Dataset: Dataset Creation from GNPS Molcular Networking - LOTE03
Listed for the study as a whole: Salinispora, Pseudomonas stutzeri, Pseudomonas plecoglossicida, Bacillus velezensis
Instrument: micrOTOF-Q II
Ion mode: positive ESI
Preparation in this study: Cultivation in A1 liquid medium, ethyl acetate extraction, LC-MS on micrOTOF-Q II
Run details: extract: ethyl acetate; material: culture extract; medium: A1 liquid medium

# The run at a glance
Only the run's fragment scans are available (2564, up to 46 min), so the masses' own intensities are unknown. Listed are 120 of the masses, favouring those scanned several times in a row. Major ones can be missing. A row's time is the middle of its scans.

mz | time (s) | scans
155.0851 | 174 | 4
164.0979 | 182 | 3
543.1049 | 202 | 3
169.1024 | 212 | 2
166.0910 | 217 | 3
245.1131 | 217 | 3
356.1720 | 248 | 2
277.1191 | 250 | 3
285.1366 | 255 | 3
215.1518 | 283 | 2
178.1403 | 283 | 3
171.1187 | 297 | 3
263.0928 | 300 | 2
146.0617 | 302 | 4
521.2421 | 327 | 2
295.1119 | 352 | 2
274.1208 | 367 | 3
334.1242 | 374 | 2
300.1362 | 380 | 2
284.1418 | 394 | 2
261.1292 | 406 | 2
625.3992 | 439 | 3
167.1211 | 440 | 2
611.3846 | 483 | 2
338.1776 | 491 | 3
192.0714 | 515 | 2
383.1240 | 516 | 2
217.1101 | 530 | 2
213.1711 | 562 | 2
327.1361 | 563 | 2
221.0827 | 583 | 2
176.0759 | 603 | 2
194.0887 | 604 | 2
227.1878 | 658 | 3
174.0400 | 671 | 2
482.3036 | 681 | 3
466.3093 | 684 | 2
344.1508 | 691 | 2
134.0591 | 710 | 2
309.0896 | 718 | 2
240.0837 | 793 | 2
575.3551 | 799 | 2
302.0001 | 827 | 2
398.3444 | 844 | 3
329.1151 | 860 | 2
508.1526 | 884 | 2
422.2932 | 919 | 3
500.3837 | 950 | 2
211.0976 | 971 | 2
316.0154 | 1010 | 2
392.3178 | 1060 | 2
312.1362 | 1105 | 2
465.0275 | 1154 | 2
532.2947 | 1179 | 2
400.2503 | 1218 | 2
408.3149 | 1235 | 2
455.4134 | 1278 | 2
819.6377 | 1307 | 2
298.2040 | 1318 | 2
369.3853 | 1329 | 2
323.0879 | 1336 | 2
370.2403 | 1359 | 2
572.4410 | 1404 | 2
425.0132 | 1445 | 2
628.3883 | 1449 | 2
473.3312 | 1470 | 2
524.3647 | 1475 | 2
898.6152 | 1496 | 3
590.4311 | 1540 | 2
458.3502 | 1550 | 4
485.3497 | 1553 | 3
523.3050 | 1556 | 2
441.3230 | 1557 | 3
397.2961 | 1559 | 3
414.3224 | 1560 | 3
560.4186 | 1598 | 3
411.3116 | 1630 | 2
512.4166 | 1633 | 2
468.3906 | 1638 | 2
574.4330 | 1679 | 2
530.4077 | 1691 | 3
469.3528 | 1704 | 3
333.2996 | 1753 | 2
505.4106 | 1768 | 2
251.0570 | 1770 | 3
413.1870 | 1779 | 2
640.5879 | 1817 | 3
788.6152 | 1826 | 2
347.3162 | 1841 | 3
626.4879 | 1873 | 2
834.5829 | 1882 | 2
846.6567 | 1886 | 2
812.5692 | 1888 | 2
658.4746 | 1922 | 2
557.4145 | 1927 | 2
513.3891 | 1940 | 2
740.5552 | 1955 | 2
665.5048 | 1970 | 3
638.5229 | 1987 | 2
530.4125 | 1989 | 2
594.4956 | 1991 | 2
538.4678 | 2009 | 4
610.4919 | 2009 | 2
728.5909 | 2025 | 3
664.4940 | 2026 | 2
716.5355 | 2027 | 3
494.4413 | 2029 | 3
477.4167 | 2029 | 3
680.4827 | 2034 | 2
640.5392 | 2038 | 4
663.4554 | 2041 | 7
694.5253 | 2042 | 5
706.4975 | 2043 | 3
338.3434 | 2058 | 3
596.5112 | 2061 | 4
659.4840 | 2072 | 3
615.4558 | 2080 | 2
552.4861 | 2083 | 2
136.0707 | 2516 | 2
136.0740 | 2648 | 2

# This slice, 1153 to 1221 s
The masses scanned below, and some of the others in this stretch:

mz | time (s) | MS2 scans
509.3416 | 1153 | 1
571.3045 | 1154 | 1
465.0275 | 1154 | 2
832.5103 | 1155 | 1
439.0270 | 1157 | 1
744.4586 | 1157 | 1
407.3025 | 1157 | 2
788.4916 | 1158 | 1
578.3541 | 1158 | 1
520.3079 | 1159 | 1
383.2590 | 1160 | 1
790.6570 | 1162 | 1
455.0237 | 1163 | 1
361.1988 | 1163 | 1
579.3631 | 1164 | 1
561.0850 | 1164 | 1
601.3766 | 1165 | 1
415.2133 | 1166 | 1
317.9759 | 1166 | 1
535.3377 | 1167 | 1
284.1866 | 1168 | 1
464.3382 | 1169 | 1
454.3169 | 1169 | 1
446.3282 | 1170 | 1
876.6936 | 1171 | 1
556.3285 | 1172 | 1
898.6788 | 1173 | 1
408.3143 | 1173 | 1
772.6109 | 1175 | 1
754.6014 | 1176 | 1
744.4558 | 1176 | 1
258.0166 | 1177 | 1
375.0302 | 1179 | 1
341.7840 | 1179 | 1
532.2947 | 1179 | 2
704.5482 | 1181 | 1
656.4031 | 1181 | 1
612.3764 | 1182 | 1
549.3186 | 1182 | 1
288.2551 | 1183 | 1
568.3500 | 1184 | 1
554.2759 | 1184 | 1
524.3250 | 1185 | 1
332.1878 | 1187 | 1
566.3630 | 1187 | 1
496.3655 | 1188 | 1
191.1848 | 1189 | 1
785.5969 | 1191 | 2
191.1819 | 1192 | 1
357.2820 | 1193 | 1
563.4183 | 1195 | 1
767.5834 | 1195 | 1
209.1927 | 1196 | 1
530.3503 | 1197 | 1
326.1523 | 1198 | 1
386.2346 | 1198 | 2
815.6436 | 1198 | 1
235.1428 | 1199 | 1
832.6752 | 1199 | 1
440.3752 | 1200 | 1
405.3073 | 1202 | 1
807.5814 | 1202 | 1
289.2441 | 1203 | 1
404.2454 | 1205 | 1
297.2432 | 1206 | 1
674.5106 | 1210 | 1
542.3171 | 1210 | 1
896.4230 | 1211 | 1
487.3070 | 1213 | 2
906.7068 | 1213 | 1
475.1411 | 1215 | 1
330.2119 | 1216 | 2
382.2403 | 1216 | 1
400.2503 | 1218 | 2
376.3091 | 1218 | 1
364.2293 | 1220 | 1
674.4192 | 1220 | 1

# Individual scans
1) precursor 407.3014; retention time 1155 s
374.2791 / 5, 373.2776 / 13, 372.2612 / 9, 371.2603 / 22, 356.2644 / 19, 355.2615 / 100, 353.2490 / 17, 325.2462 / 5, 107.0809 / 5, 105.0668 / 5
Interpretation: Tentative composition C24H40NO4+. What was isolated is the M+1 isotope of that ion.

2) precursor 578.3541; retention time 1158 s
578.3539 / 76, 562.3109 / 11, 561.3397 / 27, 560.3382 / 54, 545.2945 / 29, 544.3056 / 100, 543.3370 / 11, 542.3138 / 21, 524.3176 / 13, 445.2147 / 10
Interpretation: Losses from the precursor: H2O to 560.3382, 3 H2O to 524.3176.

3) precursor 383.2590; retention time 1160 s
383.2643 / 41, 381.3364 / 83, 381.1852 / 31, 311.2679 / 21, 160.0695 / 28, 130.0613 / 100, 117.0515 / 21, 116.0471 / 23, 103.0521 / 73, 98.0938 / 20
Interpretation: Tentative composition C25H35O3+. Another ion of the same compound would help confirm this.

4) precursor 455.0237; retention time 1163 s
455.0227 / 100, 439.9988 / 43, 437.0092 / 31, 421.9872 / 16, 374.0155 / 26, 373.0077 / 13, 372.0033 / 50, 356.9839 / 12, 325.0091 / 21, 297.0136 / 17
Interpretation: Losses from the precursor: H2O to 437.0092.

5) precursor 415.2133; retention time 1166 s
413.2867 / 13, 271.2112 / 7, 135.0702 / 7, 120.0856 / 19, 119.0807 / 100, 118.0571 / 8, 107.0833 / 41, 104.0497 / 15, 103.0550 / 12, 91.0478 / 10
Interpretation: Tentative composition C22H32NaO6+. Some main peaks are unassigned, so the spectrum may be mixed.

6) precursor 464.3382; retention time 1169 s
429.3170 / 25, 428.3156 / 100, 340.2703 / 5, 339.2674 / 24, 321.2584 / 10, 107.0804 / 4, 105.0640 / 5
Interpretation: Likely CC(CCC(=O)NCCC(=O)O)C1CCC2C3CCC4CC(O)CCC4(C)C3CC(O)C12C or a close isomer (C27H45NO5, [M+H]+). (p = 0.74). Class: Steroids and steroid derivatives.
Assigned peaks:
- 428.3156 C27H42NO3+
- 339.2674 C24H35O+
- 321.2584 C24H33+

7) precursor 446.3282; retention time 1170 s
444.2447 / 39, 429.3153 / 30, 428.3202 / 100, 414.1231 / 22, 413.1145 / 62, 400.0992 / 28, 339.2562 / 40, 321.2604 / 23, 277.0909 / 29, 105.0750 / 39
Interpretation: Tentative composition C27H44NO4+. Some main peaks are unassigned, so the spectrum may be mixed.

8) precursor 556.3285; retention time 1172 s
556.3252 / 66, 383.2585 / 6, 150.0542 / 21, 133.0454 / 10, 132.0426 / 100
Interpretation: Tentative composition C27H51NNaO7S+. Another ion of the same compound would help confirm this. (p = 0.88).
Assigned peaks:
- 556.3252 C27H51NNaO7S+ (precursor)
- 132.0426 C6H7NNaO+

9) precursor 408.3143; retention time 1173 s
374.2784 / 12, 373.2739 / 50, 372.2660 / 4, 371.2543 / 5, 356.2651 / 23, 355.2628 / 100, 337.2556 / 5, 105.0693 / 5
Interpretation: Likely formula C24H38O4 ([M+NH4]+, ion C24H42NO4+). (p = 0.97). Class: Steroids and steroid derivatives.
Assigned peaks:
- 373.2739 C24H37O3+
- 355.2628 C24H35O2+
- 337.2556 C24H33O+
- 105.0693 C8H9+

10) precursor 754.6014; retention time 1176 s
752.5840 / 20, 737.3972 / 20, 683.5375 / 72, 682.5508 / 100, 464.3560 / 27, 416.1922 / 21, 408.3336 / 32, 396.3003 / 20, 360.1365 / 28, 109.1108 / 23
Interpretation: Formula candidates: C47H80NO6+, score 0.11.

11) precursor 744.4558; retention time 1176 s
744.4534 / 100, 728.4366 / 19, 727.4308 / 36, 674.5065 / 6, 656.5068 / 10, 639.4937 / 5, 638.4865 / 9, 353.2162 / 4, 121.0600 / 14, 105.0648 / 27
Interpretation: Losses from the precursor: NH3 to 727.4308. Fragments with one fitting formula: 105.0648 C3H9N2O2+.

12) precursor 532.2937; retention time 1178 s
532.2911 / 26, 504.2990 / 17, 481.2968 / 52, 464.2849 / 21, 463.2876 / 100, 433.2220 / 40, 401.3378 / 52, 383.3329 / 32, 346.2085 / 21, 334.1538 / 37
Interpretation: Tentative composition C30H38N5O4+. Another ion of the same compound would help confirm this. (p = 0.73).
Assigned peaks:
- 532.2911 C30H38N5O4+ (precursor)
- 504.2990 C29H38N5O3+
- 433.2220 C25H29N4O3+

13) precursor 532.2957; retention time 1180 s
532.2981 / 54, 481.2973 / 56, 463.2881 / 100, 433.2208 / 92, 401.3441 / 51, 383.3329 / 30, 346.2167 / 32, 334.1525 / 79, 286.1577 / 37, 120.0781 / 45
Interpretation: Tentative composition C30H38N5O4+. Another ion of the same compound would help confirm this. (p = 0.73).
Assigned peaks:
- 532.2981 C30H38N5O4+ (precursor)
- 433.2208 C25H29N4O3+
- 346.2167 C24H28NO+

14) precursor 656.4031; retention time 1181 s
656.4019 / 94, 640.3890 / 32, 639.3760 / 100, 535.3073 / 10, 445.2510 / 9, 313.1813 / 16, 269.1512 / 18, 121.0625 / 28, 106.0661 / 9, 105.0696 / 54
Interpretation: Formula candidates: C40H54N3O5+, score 0.13. Losses from the precursor: NH3 to 639.3760. Fragments with one fitting formula: 106.0661 C7H8N+.

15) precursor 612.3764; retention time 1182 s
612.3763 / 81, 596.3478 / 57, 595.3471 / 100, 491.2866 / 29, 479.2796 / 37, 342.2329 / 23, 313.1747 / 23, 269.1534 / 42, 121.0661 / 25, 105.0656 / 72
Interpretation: Losses from the precursor: NH3 to 595.3471.

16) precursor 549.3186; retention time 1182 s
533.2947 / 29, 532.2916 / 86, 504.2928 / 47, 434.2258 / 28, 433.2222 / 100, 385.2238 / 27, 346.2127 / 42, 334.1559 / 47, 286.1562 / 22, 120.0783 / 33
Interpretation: Tentative composition C30H41N6O4+. (p = 0.76). Class: Carboxylic acids and derivatives.
Assigned peaks:
- 532.2916 C30H38N5O4+
- 504.2928 C29H38N5O3+
- 433.2222 C25H29N4O3+
- 385.2238 C21H29N4O3+
- 346.2127 C19H28N3O3+
- 334.1559 C20H20N3O2+
- 286.1562 C16H20N3O2+

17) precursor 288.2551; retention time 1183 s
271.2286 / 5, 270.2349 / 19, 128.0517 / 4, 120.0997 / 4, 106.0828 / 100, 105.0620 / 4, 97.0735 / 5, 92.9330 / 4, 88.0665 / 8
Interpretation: Tentative composition C16H34NO3+. A better scan would help confirm this. Some main peaks are unassigned, so the spectrum may be mixed.

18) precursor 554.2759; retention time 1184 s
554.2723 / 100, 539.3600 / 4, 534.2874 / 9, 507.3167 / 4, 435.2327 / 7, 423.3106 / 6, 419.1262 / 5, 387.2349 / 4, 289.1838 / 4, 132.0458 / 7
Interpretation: Tentative composition C30H37N5NaO4+. Another ion of the same compound would help confirm this. (p = 0.74).
Assigned peaks:
- 554.2723 C30H37N5NaO4+ (precursor)
- 289.1838 C10H26N4NaO4+
- 132.0458 C8H6NO+

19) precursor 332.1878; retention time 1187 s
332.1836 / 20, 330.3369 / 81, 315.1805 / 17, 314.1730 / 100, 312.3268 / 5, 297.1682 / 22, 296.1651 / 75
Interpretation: Composition C19H26NO4+; not identified further. (p = 0.92).
Assigned peaks:
- 332.1836 C19H26NO4+ (precursor)
- 314.1730 C19H24NO3+
- 296.1651 C19H22NO2+

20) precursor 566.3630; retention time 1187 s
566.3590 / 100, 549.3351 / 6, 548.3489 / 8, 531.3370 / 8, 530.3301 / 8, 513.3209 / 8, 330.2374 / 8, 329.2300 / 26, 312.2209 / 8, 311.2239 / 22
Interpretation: Losses from the precursor: NH3 to 549.3351, H2O to 548.3489.

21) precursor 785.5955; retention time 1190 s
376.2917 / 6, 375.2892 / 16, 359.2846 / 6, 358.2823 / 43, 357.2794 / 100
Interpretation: Composition C48H81O8+; not identified further. (p = 1.00). Class: Steroids and steroid derivatives.
Assigned peaks:
- 375.2892 C24H39O3+
- 357.2794 C24H37O2+

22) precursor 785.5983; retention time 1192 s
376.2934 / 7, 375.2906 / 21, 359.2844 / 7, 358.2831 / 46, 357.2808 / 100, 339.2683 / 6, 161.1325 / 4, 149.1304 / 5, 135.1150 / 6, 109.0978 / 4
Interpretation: Composition C48H81O8+; not identified further. A better scan would help confirm this. (p = 0.96).
Assigned peaks:
- 375.2906 C24H39O3+
- 357.2808 C24H37O2+
- 339.2683 C24H35O+
- 161.1325 C12H17+

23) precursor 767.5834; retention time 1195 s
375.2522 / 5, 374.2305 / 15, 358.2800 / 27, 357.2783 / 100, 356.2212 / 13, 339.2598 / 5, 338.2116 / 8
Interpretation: Likely formula C48H78O7 ([M+H]+, ion C48H79O7+). (p = 0.91).
Assigned peaks:
- 375.2522 C23H35O4+
- 357.2783 C24H37O2+
Chance of each structure for C48H78O7 [M+H]+:
- 0.14 CC(CCC(=O)OC1CCC2(C)C(C1)CC(O)C1C2CCC2(C)C(C(C)CCC(=O)O)CCC12)C1CCC2C3C(O)CC4CC(O)CCC4(C)C3CCC12C
- 0.04 CC(CCC(=O)O)C1CCC2C3C(O)CC4CC(OC(=O)CCC(C)C5CCC6C7CCC8CC(O)CCC8(C)C7CC(O)C56C)CCC4(C)C3CCC12C
- 0.04 CC(CCC(=O)OC1CCC2(C)C(CCC3C2CC(O)C2(C)C(C(C)CCC(=O)O)CCC32)C1)C1CCC2C3CCC4CC(O)CCC4(C)C3CC(O)C12C
- 0.03 CC(CCC(=O)OC1CCC2(C)C(CCC3C2CC(O)C2(C)C(C(C)CCC(=O)O)CCC32)C1)C1CCC2C3C(O)CC4CC(O)CCC4(C)C3CCC12C
- 0.75 something else

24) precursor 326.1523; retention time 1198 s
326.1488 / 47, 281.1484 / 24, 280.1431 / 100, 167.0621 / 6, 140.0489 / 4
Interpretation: Likely formula C18H19N3O3 ([M+H]+, ion C18H20N3O3+). (p = 0.99).
Assigned peaks:
- 326.1488 C18H20N3O3+ (precursor)
- 280.1431 C17H18N3O+
- 167.0621 C11H7N2+
- 140.0489 C10H6N+
Chance of each structure for C18H19N3O3 [M+H]+:
- 0.09 CC(C)CC(NC(=O)c1cc2c(cn1)[nH]c1ccccc12)C(=O)O
- 0.05 CCC(C)C(NC(=O)c1cc2c(cn1)[nH]c1ccccc12)C(=O)O
- 0.86 something else

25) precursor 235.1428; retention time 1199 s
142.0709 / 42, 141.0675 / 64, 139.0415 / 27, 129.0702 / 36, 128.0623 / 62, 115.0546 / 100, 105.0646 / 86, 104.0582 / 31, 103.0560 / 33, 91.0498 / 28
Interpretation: Formula candidates: C13H19N2O2+, score 0.13. Fragments with one fitting formula: 129.0702 C10H9+, 115.0546 C9H7+, 105.0646 C3H9N2O2+.

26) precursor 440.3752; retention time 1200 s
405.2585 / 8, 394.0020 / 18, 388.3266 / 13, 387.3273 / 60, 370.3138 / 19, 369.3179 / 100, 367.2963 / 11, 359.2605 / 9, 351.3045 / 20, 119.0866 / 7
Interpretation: Tentative composition C26H50NO4+. (p = 0.59).
Assigned peaks:
- 387.3273 C26H43O2+
- 370.3138 C25H40NO+
- 369.3179 C26H41O+
- 351.3045 C26H39+
- 119.0866 C9H11+
Chance of each structure for C26H46O4 [M+NH4]+:
- 0.38 CC(CCC(C)(C)O)C1CCC2C3C(O)CC4CC(O)CCC4(C)C3CC(O)C12C
- 0.62 something else

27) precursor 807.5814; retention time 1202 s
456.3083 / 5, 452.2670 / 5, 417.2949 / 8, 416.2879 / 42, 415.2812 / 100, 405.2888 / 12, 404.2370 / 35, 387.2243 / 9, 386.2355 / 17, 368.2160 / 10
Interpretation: Tentative composition C48H80NaO8+. (p = 0.62).
Assigned peaks:
- 417.2949 C24H42NaO4+
- 405.2888 C21H41O7+

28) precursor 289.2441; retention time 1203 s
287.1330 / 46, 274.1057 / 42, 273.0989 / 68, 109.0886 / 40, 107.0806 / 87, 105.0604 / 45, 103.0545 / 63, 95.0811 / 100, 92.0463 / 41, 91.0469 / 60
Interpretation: No confident match or formula.

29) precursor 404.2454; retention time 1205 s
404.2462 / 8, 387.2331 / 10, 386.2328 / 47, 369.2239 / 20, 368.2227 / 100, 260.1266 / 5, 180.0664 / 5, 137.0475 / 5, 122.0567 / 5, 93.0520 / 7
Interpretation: Composition C23H34NO5+; not identified further. (p = 0.90).
Assigned peaks:
- 404.2462 C23H34NO5+ (precursor)
- 386.2328 C23H32NO4+
- 368.2227 C23H30NO3+
- 260.1266 C15H18NO3+
- 180.0664 C9H10NO3+

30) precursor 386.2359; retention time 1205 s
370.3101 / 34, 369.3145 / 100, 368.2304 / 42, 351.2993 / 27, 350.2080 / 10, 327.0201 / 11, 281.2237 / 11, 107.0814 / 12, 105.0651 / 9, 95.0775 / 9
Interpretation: Tentative composition C23H32NO4+. Another ion of the same compound would help confirm this. Some main peaks are unassigned, so the spectrum may be mixed.

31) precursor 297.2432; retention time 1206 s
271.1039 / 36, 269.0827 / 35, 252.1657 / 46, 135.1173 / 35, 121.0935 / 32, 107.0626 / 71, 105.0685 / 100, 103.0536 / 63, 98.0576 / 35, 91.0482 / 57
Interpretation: Tentative composition C18H33O3+. Some main peaks are unassigned, so the spectrum may be mixed.

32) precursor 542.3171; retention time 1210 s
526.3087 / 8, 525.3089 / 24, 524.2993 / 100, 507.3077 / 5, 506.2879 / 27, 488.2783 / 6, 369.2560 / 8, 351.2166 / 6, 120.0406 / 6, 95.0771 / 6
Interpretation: Formula candidates: C31H44NO7+, score 0.09.

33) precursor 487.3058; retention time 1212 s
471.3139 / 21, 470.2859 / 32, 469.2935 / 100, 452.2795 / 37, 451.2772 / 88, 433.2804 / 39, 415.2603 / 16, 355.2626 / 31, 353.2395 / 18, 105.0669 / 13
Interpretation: Tentative composition C29H43O6+.

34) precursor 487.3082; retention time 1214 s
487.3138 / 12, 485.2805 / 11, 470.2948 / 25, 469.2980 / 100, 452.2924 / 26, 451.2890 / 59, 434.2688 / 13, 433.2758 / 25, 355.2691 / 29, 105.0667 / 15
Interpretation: Tentative composition C29H43O6+. (p = 0.59).
Assigned peaks:
- 469.2980 C29H41O5+
- 451.2890 C29H39O4+
- 433.2758 C29H37O3+
Chance of each structure for C29H42O6 [M+H]+:
- 0.14 Kendomycin, CC1=CC(C)CCC2OC(C3=C(O)C(=O)C(C)=C4OC(O)(C=C43)C(C)CC(C)C1)C(C)C(O)C2C
- 0.86 something else

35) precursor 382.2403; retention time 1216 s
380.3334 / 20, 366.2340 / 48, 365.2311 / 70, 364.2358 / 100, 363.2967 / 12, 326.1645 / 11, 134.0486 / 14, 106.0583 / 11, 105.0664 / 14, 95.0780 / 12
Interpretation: Tentative composition C24H32NO3+. Another ion of the same compound would help confirm this.

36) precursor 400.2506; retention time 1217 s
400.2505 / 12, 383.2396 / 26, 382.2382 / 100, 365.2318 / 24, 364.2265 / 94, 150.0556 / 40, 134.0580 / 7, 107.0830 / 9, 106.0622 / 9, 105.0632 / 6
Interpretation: Likely formula C24H33NO4 ([M+H]+, ion C24H34NO4+). (p = 0.86).
Assigned peaks:
- 400.2505 C24H34NO4+ (precursor)
- 382.2382 C24H32NO3+
- 364.2265 C24H30NO2+
- 150.0556 C8H8NO2+
Chance of each structure for C24H33NO4 [M+H]+:
- 0.12 CC(=CCCC(C)=CCc1cc(C(=O)O)ccc1N)CCC=C(C)CCC(=O)O (in silico)
- 0.88 something else

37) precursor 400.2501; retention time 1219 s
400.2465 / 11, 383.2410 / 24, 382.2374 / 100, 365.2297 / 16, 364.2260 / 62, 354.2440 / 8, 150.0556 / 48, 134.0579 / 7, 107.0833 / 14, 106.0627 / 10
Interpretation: Likely formula C24H33NO4 ([M+H]+, ion C24H34NO4+). (p = 0.86).
Assigned peaks:
- 400.2465 C24H34NO4+ (precursor)
- 382.2374 C24H32NO3+
- 364.2260 C24H30NO2+
- 354.2440 C23H32NO2+
- 150.0556 C8H8NO2+
Chance of each structure for C24H33NO4 [M+H]+:
- 0.12 CC(=CCCC(C)=CCc1cc(C(=O)O)ccc1N)CCC=C(C)CCC(=O)O (in silico)
- 0.88 something else

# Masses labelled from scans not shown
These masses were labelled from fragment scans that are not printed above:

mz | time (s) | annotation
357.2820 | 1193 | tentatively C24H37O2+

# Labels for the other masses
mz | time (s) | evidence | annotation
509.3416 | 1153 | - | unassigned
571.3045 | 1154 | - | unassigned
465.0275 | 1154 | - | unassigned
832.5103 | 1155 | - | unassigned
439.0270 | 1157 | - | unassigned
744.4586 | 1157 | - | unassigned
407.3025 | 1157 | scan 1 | perhaps an isotope peak of C24H40NO4+
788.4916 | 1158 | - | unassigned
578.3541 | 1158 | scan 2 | unassigned
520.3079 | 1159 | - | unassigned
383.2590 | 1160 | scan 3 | tentatively C25H35O3+
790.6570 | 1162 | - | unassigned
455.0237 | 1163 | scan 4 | unassigned
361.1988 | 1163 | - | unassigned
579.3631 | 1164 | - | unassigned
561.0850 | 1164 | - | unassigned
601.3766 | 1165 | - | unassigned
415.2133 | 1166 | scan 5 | tentatively C22H32NaO6+ (the spectrum may be mixed)
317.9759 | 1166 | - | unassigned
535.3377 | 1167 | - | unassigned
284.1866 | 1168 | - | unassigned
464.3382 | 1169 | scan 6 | likely CC(CCC(=O)NCCC(=O)O)C1CCC2C3CCC4CC(O)CCC4(C)C3CC(O)C12C or an isomer, C27H45NO5 [M+H]+
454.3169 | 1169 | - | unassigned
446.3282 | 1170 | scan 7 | tentatively C27H44NO4+ (the spectrum may be mixed)
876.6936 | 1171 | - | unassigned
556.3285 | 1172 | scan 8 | tentatively C27H51NNaO7S+
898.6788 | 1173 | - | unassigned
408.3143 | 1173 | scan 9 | probably C24H38O4 [M+NH4]+
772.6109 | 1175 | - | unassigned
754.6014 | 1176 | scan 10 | unassigned
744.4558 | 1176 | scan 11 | unassigned
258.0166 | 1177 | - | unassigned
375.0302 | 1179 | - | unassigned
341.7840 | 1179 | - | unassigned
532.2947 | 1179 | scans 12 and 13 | tentatively C30H38N5O4+
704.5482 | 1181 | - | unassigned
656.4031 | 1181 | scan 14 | unassigned
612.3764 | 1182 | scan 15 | unassigned
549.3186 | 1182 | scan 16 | tentatively C30H41N6O4+
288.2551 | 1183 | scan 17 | tentatively C16H34NO3+ (the spectrum may be mixed)
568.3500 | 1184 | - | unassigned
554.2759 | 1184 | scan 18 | tentatively C30H37N5NaO4+
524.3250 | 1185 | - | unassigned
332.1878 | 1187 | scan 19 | C19H26NO4+
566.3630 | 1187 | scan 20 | unassigned
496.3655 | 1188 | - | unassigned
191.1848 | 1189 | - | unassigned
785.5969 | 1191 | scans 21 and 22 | C48H81O8+
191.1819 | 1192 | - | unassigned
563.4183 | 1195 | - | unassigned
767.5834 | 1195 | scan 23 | probably C48H78O7 [M+H]+
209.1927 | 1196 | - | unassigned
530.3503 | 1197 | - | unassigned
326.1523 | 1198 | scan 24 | probably C18H19N3O3 [M+H]+
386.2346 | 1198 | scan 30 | tentatively C23H32NO4+ (the spectrum may be mixed)
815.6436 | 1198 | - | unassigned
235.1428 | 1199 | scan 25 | unassigned
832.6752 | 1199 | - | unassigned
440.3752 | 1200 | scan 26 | tentatively C26H50NO4+
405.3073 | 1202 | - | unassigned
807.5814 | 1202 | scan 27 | tentatively C48H80NaO8+
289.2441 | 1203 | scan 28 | unassigned
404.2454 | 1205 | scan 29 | C23H34NO5+
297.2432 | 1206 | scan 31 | tentatively C18H33O3+ (the spectrum may be mixed)
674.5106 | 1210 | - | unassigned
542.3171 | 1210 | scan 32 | unassigned
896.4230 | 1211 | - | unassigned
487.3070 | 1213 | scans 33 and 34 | tentatively C29H43O6+
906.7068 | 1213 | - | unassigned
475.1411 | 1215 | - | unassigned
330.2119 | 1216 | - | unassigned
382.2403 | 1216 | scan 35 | tentatively C24H32NO3+
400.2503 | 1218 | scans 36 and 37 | probably C24H33NO4 [M+H]+
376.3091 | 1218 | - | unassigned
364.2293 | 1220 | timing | probably [M+H-2H2O]+ of the molecule that gives 400.2503 (C24H33NO4)
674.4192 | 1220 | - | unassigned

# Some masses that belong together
- At 1218 s, 2 masses probably come from one molecule, C24H33NO4: 400.2503 [M+H]+ and 364.2293 [M+H-2H2O]+.